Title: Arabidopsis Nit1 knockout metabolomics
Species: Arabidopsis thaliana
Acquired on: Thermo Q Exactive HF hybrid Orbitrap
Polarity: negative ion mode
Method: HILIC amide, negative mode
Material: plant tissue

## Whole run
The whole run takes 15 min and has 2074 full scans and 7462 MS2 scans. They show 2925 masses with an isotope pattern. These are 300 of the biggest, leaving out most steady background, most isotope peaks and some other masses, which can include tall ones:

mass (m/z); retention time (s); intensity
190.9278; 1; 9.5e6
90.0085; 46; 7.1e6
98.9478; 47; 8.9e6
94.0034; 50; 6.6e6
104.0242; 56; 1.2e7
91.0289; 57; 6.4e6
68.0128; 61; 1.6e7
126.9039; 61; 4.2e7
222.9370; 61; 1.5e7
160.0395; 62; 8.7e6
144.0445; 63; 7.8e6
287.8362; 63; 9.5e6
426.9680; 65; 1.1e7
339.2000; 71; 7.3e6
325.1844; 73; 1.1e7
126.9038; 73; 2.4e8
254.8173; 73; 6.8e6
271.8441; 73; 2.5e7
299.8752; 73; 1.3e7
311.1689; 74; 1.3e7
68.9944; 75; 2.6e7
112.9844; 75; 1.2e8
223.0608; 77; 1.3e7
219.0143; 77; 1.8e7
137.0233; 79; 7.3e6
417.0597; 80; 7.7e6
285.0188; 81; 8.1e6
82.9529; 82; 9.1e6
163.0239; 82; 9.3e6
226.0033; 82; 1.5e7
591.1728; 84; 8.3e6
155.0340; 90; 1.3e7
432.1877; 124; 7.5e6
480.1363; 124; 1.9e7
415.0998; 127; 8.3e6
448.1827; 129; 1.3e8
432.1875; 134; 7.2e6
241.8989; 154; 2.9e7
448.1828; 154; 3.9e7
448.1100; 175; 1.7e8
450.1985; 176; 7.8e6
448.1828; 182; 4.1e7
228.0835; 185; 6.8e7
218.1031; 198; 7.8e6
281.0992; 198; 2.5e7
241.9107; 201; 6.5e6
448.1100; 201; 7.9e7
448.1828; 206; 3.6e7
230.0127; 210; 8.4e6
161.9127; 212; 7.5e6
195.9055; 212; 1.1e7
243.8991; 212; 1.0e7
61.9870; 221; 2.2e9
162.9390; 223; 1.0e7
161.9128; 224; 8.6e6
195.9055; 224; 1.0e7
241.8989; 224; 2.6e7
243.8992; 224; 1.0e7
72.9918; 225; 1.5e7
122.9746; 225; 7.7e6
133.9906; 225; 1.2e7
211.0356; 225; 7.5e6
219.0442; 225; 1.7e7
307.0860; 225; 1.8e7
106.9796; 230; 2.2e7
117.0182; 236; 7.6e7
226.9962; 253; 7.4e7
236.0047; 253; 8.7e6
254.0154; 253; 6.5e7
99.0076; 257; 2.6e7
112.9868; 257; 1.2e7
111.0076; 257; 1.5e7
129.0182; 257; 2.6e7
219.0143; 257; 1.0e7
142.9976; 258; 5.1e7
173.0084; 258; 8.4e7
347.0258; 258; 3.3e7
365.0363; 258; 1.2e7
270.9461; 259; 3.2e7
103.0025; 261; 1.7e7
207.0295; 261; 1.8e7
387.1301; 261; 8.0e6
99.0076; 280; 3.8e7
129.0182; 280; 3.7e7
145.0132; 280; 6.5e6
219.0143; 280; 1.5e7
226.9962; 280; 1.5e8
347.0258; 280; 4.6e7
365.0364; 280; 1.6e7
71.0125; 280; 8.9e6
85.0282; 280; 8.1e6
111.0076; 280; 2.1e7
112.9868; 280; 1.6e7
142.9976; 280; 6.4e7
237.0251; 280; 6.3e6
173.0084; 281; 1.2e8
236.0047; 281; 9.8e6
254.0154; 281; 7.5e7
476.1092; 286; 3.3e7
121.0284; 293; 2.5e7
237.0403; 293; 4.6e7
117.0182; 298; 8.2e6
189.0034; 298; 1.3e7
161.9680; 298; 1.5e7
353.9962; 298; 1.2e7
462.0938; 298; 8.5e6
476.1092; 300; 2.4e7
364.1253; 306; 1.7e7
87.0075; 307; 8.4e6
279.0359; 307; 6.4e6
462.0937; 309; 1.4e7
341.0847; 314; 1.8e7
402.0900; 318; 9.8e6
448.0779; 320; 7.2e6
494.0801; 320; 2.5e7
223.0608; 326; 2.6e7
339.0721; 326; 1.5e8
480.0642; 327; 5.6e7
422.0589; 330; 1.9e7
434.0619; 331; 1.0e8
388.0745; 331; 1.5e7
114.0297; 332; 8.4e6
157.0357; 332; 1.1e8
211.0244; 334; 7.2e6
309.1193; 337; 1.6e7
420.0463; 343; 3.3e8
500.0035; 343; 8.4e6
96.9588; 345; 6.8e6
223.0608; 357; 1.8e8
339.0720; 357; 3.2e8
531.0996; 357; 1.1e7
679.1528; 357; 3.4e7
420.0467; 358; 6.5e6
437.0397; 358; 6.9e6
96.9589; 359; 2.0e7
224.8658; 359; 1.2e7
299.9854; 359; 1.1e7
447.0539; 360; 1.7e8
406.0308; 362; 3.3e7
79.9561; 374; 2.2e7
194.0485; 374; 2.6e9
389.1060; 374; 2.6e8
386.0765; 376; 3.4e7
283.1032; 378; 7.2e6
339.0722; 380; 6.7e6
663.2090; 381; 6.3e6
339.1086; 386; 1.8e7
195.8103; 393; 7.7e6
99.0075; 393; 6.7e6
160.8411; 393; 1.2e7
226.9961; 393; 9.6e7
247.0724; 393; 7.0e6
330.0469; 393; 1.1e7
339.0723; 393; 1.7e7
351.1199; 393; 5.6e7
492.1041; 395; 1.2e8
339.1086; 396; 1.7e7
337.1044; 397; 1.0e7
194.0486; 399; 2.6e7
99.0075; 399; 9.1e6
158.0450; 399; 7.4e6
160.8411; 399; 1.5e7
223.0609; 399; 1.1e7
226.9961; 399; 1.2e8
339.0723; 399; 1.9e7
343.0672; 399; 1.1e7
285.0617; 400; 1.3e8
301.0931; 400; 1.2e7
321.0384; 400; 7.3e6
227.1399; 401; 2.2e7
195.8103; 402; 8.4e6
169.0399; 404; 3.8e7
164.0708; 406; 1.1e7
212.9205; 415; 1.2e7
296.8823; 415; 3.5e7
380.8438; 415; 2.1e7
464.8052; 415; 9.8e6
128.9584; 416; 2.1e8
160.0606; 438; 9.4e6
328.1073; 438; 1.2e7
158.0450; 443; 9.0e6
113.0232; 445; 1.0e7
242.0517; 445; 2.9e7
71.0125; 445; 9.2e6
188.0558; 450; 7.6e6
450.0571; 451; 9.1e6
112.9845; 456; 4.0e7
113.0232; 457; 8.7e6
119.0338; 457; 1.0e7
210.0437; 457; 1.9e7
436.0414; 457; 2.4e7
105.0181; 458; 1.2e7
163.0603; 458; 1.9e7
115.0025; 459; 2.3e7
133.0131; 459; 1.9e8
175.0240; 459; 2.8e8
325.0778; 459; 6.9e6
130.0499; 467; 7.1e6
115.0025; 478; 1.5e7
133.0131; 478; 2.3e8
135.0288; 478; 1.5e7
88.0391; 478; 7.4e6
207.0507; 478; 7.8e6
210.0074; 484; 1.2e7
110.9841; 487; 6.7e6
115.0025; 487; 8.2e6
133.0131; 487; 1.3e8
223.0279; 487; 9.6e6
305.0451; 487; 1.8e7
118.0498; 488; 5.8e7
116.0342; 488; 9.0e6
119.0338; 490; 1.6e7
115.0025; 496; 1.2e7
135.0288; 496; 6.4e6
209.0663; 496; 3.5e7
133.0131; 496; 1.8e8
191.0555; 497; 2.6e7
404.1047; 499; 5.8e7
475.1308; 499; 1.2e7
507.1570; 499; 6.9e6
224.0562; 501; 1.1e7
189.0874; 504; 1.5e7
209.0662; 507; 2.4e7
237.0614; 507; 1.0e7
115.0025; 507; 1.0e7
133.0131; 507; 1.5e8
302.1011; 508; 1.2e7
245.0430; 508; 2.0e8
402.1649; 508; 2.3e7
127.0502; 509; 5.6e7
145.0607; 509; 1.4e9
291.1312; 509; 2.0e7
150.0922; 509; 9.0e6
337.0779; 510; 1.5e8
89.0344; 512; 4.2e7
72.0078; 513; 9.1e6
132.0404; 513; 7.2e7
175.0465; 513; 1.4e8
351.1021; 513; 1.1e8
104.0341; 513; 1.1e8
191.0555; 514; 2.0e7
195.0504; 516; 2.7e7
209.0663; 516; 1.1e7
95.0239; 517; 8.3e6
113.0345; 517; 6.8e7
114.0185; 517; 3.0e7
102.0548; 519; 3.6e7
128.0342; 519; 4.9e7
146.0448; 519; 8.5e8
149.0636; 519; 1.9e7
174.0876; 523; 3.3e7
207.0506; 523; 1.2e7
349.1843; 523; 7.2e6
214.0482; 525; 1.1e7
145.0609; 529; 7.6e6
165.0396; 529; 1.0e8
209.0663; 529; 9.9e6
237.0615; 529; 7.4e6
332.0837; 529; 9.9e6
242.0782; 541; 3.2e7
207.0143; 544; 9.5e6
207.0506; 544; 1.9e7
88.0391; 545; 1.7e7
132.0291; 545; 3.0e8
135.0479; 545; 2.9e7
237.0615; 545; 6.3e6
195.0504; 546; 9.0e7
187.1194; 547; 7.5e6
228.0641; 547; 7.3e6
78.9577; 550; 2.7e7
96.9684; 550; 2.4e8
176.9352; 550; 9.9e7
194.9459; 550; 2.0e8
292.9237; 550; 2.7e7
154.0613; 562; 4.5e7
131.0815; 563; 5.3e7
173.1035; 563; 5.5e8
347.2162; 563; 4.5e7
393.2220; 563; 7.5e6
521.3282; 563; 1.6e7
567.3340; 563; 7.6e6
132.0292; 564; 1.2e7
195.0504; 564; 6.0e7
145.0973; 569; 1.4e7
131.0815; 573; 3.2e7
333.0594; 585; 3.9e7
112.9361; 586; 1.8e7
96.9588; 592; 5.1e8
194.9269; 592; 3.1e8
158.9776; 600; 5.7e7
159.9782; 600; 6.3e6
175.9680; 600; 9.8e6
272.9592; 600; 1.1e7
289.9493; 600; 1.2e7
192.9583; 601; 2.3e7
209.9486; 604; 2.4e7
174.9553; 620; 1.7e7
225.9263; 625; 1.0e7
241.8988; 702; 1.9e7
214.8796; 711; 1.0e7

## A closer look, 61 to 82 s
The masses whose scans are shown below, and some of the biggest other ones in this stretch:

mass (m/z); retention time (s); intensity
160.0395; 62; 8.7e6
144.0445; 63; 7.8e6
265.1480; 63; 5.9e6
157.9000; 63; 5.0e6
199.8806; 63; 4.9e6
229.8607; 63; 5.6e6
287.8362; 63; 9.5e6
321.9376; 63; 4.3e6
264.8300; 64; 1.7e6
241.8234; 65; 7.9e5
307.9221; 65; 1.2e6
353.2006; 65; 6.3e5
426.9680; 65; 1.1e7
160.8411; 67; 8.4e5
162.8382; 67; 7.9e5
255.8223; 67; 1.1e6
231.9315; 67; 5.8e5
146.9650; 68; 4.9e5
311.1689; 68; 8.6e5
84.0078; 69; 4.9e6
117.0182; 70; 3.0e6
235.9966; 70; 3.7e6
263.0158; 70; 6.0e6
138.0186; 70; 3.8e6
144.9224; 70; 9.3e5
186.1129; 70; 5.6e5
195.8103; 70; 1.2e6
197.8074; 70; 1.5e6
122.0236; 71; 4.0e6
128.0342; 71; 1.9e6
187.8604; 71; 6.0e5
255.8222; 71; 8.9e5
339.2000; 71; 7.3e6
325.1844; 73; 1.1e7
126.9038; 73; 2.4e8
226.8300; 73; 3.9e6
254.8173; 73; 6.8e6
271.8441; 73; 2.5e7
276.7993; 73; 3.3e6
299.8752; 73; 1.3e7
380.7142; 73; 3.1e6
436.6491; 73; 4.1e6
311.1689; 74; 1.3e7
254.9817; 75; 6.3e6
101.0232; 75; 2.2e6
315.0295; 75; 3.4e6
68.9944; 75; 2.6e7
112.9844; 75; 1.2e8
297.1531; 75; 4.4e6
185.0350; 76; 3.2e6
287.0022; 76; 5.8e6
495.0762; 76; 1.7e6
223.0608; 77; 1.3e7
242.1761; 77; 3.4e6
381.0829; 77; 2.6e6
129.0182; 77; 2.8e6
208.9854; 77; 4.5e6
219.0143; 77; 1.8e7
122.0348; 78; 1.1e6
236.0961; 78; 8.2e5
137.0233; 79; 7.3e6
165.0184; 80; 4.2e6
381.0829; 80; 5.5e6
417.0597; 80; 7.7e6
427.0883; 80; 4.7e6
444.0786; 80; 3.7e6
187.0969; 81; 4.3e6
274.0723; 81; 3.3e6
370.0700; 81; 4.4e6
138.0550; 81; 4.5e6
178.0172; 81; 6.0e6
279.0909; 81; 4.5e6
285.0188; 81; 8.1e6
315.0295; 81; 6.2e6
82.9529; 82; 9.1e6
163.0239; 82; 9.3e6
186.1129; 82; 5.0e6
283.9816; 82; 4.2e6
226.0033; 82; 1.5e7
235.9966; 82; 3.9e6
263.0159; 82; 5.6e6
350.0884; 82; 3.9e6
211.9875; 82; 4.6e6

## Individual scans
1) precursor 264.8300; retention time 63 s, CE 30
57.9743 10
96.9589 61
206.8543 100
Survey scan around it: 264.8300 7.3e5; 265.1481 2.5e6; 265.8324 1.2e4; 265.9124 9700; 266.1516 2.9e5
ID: Likely inorganic or metal-containing ion. The spectrum may be mixed.

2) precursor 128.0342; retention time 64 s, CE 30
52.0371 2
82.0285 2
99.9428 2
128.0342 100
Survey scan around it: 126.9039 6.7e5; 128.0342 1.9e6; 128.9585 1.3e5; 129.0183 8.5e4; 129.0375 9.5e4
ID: Ion formula probably C5H6NO3-.

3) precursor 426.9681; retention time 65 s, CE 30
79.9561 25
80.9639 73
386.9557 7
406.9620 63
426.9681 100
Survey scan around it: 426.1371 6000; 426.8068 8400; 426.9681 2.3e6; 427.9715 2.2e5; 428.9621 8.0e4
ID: Likely inorganic or metal-containing ion.

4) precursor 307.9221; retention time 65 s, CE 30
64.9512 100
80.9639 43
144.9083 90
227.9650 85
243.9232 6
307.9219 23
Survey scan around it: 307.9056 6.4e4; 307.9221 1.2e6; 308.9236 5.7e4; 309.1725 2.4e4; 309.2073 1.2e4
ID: Likely inorganic or metal-containing ion.

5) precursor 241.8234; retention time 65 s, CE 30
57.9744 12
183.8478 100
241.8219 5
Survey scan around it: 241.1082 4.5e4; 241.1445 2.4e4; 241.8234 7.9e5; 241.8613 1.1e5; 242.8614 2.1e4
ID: Likely inorganic or metal-containing ion. A better scan would help confirm this.

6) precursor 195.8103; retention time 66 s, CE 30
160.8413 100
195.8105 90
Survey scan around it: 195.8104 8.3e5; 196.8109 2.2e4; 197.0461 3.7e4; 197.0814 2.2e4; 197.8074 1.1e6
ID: Likely inorganic or metal-containing ion. A better scan would help confirm this.

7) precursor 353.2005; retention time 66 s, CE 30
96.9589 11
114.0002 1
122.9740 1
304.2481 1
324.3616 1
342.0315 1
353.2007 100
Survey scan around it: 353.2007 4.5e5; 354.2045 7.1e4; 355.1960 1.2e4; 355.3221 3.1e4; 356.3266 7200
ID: Ion formula probably C16H33O6S-. A better scan would help confirm this.
Annotated peaks:
  96.9589 HO4S-
  122.9740 C2H3O4S-
  353.2007 C16H33O6S- (precursor)

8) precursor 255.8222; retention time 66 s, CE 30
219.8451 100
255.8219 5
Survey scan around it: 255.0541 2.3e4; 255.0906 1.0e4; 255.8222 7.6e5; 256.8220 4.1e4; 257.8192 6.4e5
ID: Likely inorganic or metal-containing ion. A better scan would help confirm this.

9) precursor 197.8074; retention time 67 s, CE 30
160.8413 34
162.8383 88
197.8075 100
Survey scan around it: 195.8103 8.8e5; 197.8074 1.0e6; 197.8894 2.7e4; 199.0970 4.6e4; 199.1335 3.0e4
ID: Likely inorganic or metal-containing ion. A better scan would help confirm this.

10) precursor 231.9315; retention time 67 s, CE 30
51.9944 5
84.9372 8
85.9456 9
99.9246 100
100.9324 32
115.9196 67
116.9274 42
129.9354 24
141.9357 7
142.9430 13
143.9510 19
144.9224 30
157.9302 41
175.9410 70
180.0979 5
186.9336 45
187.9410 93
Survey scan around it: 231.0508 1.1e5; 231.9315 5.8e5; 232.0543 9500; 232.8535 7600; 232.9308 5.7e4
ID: Likely inorganic or metal-containing ion.

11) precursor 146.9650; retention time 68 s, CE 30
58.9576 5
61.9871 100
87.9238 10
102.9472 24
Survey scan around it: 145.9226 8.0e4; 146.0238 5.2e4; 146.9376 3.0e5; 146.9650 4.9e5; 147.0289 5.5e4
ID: Likely inorganic or metal-containing ion. A better scan would help confirm this.

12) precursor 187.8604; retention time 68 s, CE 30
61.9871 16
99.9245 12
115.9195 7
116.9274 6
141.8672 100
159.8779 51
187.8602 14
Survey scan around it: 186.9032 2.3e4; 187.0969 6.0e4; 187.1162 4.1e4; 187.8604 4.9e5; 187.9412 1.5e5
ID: Likely inorganic or metal-containing ion.

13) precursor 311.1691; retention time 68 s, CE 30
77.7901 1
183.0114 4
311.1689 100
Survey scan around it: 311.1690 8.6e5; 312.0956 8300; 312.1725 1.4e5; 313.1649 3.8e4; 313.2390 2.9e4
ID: C17H27O3S-; most likely C17H28O3S as [M-H]-. No structure assigned. A better scan would help confirm this.
Annotated peaks:
  183.0114 C8H7O3S- (loss of C9H20)
  311.1689 C17H27O3S- (precursor)
Structure candidates for C17H28O3S [M-H]-, most likely first:
  4-undecan-2-ylbenzenesulfonic acid, CCCCCCCCCC(C)c1ccc(S(=O)(=O)O)cc1: 0.19
  4-undecylbenzenesulfonic acid, CCCCCCCCCCCc1ccc(S(=O)(=O)O)cc1: 0.08
  4-undecan-3-ylbenzenesulfonic acid, CCCCCCCCC(CC)c1ccc(S(=O)(=O)O)cc1: 0.03
  something else: 0.70

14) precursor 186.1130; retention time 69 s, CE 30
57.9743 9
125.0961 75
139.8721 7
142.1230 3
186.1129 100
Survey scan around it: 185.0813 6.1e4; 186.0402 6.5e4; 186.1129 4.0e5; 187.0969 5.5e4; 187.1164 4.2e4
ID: Tentatively 9-amino-9-oxononanoic acid, NC(=O)CCCCCCCC(=O)O (C9H17NO3, [M-H]-).
Annotated peaks:
  125.0961 C8H13O- (loss of CH3NO2)
  142.1230 C8H16NO- (loss of CO2)
  186.1129 C9H16NO3- (precursor)
Structure candidates for C9H17NO3 [M-H]-, most likely first:
  9-amino-9-oxononanoic acid, NC(=O)CCCCCCCC(=O)O: 0.59
  3-(2-amino-2-oxoethyl)-5-methylhexanoic acid, CC(C)CC(CC(N)=O)CC(=O)O: 0.04
  something else: 0.37

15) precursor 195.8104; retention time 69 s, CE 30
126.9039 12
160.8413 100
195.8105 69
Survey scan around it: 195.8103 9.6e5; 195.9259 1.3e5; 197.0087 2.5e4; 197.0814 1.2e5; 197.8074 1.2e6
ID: Likely inorganic or metal-containing ion. A better scan would help confirm this.

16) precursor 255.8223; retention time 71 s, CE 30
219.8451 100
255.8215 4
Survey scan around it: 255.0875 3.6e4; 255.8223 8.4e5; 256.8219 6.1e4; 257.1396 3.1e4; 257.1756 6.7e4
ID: Likely inorganic or metal-containing ion. A better scan would help confirm this.

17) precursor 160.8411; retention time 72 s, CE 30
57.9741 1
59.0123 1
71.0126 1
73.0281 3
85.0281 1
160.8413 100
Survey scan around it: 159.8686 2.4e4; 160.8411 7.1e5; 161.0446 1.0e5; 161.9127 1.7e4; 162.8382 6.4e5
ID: Likely inorganic or metal-containing ion. A better scan would help confirm this.

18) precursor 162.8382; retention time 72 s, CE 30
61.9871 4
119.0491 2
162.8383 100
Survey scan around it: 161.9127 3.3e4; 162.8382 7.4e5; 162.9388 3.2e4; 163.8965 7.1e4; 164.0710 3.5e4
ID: Likely inorganic or metal-containing ion. A better scan would help confirm this.

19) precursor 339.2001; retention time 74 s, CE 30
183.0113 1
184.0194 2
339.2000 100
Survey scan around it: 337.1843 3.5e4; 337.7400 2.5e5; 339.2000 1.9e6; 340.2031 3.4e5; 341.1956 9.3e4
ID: C19H31O3S-; most likely C19H32O3S as [M-H]-. No structure assigned.
Annotated peaks:
  183.0113 C8H7O3S- (loss of C11H24)
  339.2000 C19H31O3S- (precursor)

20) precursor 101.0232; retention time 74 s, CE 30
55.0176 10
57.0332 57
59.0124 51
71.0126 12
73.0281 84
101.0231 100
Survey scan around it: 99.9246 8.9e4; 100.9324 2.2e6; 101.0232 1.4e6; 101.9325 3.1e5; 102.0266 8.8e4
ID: Ion formula C4H5O3-; adduct and structure open.
Annotated peaks:
  55.0176 C3H3O- (loss of CH2O2)
  57.0332 C3H5O- (loss of CO2)
  59.0124 C2H3O2- (loss of C2H2O)
  71.0126 C3H3O2- (loss of CH2O)
  73.0281 C3H5O2- (loss of CO)
  101.0231 C4H5O3- (precursor)

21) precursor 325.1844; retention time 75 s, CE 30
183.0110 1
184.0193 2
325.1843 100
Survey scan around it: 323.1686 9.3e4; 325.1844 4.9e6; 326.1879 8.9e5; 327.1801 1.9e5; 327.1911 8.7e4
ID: Tentatively 4-dodecan-2-ylbenzenesulfonic acid, CCCCCCCCCCC(C)c1ccc(S(=O)(=O)O)cc1 or a related isomer (C18H30O3S, [M-H]-). Class: Benzene and substituted derivatives.
Annotated peaks:
  183.0110 C8H7O3S- (loss of C10H22)
  325.1843 C18H29O3S- (precursor)
Structure candidates for C18H30O3S [M-H]-, most likely first:
  4-dodecan-2-ylbenzenesulfonic acid, CCCCCCCCCCC(C)c1ccc(S(=O)(=O)O)cc1: 0.38
  4-dodecan-3-ylbenzenesulfonic acid, CCCCCCCCCC(CC)c1ccc(S(=O)(=O)O)cc1: 0.10
  something else: 0.52

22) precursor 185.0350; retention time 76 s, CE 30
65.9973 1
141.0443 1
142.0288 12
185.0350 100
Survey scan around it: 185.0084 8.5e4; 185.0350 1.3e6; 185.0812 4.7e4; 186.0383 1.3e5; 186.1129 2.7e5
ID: C10H5N2O2-; most likely C10H6N2O2 as [M-H]-. No structure assigned.
Annotated peaks:
  65.9973 C3NO- (loss of C7H5NO)
  141.0443 C9H5N2- (loss of CO2)
  185.0350 C10H5N2O2- (precursor)

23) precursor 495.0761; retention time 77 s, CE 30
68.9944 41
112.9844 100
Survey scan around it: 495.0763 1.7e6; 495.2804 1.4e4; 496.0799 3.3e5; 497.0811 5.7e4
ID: C19H18F3O12-; most likely C17H18O10 as [M+CF3COO]-. No structure assigned. This ion alone may not settle the call.
Annotated peaks:
  68.9944 CF3-
  112.9844 C2F3O2-

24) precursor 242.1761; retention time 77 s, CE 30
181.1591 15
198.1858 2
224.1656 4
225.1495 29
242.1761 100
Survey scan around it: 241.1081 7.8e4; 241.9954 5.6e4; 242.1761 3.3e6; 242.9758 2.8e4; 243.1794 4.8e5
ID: C13H24NO3-; most likely C13H25NO3 as [M-H]-. No structure assigned. Class: Fatty Acyls.
Annotated peaks:
  181.1591 C12H21O- (loss of CH3NO2)
  198.1858 C12H24NO- (loss of CO2)
  224.1656 C13H22NO2- (loss of H2O)
  225.1495 C13H21O3- (loss of NH3)
  242.1761 C13H24NO3- (precursor)
Structure candidates for C13H25NO3 [M-H]-, most likely first:
  13-amino-13-oxotridecanoic acid, NC(=O)CCCCCCCCCCCC(=O)O (in silico): 0.17
  something else: 0.83

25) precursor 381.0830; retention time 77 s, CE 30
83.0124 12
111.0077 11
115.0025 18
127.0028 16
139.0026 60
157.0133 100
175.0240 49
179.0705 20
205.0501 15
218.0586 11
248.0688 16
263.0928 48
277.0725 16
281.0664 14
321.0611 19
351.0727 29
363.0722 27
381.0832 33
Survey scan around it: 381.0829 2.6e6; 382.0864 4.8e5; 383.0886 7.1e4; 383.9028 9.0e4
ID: Elutes with scan 23, and together they fit one molecule, C17H18O10, as [M+CF3COO]- there and [M-H]- here. So this ion is probably C17H17O10-.
Annotated peaks:
  83.0124 C4H3O2-
  111.0077 C5H3O3-
  115.0025 C4H3O4-
  127.0028 C5H3O4-
  157.0133 C6H5O5-
  175.0240 C6H7O6-
  179.0705 C10H11O3-
  205.0501 C11H9O4- (loss of C6H8O6)
  281.0664 C13H13O7- (loss of C4H4O3)
  321.0611 C15H13O8- (loss of C2H4O2)
  381.0832 C17H17O10- (precursor)

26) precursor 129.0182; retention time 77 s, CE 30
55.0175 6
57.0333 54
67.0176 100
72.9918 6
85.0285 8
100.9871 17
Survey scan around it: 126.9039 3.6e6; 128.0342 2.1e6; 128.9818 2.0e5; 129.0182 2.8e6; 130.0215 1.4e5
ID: Ion formula C5H5O4-; adduct and structure open.
Annotated peaks:
  55.0175 C3H3O- (loss of C2H2O3)
  57.0333 C3H5O- (loss of C2O3)
  67.0176 C4H3O- (loss of CH2O3)
  72.9918 C2HO3- (loss of C3H4O)
  85.0285 C4H5O2- (loss of CO2)
  100.9871 C3HO4- (loss of C2H4)

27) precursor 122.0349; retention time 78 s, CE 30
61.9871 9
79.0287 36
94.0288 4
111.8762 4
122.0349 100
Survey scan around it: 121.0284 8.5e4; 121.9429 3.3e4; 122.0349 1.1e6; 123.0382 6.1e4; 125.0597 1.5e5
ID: Ion formula C5H4N3O-; adduct and structure open.
Annotated peaks:
  79.0287 C4H3N2- (loss of HNCO)
  122.0349 C5H4N3O- (precursor)

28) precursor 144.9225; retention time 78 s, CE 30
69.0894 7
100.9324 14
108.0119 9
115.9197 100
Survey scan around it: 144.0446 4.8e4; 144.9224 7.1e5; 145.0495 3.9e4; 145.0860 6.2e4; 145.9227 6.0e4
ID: Likely inorganic or metal-containing ion.

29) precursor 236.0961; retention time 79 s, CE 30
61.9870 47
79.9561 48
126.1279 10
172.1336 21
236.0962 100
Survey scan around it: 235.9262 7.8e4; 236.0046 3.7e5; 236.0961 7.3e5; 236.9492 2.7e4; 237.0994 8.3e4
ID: The ion is best explained as C9H18NO4S-.
Annotated peaks:
  126.1279 C8H16N- (loss of CH2O4S)
  172.1336 C9H18NO2- (loss of O2S)
  236.0962 C9H18NO4S- (precursor)

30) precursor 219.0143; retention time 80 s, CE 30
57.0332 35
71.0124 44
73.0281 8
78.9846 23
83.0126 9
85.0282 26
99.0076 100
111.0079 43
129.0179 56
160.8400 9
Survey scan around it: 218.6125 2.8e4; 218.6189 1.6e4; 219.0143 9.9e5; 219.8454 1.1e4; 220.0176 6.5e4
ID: Ion formula C7H7O8-; adduct and structure open.
Annotated peaks:
  57.0332 C3H5O- (loss of C4H2O7)
  71.0124 C3H3O2- (loss of C4H4O6)
  73.0281 C3H5O2- (loss of C4H2O6)
  83.0126 C4H3O2- (loss of C3H4O6)
  85.0282 C4H5O2- (loss of C3H2O6)
  99.0076 C4H3O3- (loss of C3H4O5)
  111.0079 C5H3O3- (loss of C2H4O5)
  129.0179 C5H5O4- (loss of C2H2O4)

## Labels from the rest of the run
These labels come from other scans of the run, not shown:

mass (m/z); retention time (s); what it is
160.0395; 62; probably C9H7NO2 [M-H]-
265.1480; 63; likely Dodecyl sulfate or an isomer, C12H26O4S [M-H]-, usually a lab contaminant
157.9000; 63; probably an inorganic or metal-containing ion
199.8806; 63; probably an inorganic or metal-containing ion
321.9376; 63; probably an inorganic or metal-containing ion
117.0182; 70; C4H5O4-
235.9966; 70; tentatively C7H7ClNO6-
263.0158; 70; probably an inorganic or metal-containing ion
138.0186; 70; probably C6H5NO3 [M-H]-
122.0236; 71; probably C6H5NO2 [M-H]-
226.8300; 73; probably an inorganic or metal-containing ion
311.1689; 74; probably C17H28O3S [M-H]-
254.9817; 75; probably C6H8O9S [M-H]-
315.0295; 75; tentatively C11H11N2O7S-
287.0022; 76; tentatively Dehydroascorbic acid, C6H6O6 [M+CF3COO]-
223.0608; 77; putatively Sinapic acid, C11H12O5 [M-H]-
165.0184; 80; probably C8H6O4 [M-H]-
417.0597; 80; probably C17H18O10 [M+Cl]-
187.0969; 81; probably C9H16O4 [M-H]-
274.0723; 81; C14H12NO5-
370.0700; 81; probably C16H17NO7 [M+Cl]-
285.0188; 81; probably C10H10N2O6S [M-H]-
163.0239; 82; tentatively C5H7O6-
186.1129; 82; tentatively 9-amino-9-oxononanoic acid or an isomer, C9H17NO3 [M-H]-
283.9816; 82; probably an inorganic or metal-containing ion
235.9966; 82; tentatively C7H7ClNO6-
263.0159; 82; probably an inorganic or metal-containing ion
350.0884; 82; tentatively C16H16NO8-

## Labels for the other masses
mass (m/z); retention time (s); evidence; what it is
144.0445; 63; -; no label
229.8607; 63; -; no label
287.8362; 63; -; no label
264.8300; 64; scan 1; probably an inorganic or metal-containing ion
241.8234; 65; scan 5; probably an inorganic or metal-containing ion
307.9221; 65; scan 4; probably an inorganic or metal-containing ion
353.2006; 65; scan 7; tentatively C16H33O6S-
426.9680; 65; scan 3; probably an inorganic or metal-containing ion
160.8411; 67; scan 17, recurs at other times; probably an inorganic or metal-containing ion (perhaps background, or a peak's tail)
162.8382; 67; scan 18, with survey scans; probably an isotope peak of 160.8411
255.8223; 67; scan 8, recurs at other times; probably an inorganic or metal-containing ion (perhaps background, or a peak's tail)
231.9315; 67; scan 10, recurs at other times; probably an inorganic or metal-containing ion (perhaps background, or a peak's tail)
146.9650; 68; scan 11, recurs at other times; probably an inorganic or metal-containing ion (perhaps background, or a peak's tail)
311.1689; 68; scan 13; probably C17H28O3S [M-H]-
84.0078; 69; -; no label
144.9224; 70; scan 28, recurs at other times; probably an inorganic or metal-containing ion (perhaps background, or a peak's tail)
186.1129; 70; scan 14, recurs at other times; tentatively 9-amino-9-oxononanoic acid, C9H17NO3 [M-H]- (perhaps background, or a peak's tail)
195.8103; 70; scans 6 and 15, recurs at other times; probably an inorganic or metal-containing ion (perhaps background, or a peak's tail)
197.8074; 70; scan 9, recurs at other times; probably an inorganic or metal-containing ion (perhaps background, or a peak's tail)
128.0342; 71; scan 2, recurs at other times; tentatively C5H6NO3- (perhaps background, or a peak's tail)
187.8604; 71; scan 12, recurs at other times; probably an inorganic or metal-containing ion (perhaps background, or a peak's tail)
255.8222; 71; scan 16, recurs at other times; probably an inorganic or metal-containing ion (perhaps background, or a peak's tail)
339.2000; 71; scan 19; probably C19H32O3S [M-H]-
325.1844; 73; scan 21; tentatively 4-dodecan-2-ylbenzenesulfonic acid or an isomer, C18H30O3S [M-H]-, usually a lab contaminant
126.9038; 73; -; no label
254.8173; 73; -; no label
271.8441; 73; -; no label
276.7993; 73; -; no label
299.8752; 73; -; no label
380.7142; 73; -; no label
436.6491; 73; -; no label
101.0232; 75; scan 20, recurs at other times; C4H5O3- (perhaps background, or a peak's tail)
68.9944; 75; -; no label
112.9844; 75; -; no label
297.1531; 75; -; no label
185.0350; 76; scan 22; probably C10H6N2O2 [M-H]-
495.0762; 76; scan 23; probably C17H18O10 [M+CF3COO]-
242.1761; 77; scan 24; probably C13H25NO3 [M-H]-
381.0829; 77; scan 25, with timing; probably [M-H]- of the molecule that gives 495.0762 (C17H18O10)
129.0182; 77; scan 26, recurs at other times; C5H5O4- (perhaps background, or a peak's tail)
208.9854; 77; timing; probably [M+Cl]- of the molecule that gives 287.0022 (tentatively Dehydroascorbic acid)
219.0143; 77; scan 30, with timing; probably [M+HCOO]- of the molecule that gives 287.0022 (tentatively Dehydroascorbic acid)
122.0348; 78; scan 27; C5H4N3O-
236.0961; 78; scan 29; C9H18NO4S-
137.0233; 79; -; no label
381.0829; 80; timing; probably [M-H]- of the molecule that gives 417.0597 (C17H18O10)
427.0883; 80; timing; probably [M+HCOO]- of the molecule that gives 417.0597 (C17H18O10)
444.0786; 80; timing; probably [M+NO3]- of the molecule that gives 417.0597 (C17H18O10)
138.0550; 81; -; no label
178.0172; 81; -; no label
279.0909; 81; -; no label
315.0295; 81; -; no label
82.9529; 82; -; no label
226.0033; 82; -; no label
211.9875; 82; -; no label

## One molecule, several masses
- At 76 s, 3 masses probably come from one molecule, tentatively Dehydroascorbic acid (C6H6O6): 287.0022 [M+CF3COO]-, 219.0143 [M+HCOO]- and 208.9854 [M+Cl]-.
- At 76 s, 2 masses probably come from one molecule, C17H18O10: 495.0762 [M+CF3COO]- and 381.0829 [M-H]-.
- At 80 s, 4 masses probably come from one molecule, C17H18O10: 417.0597 [M+Cl]-, 381.0829 [M-H]-, 427.0883 [M+HCOO]- and 444.0786 [M+NO3]-.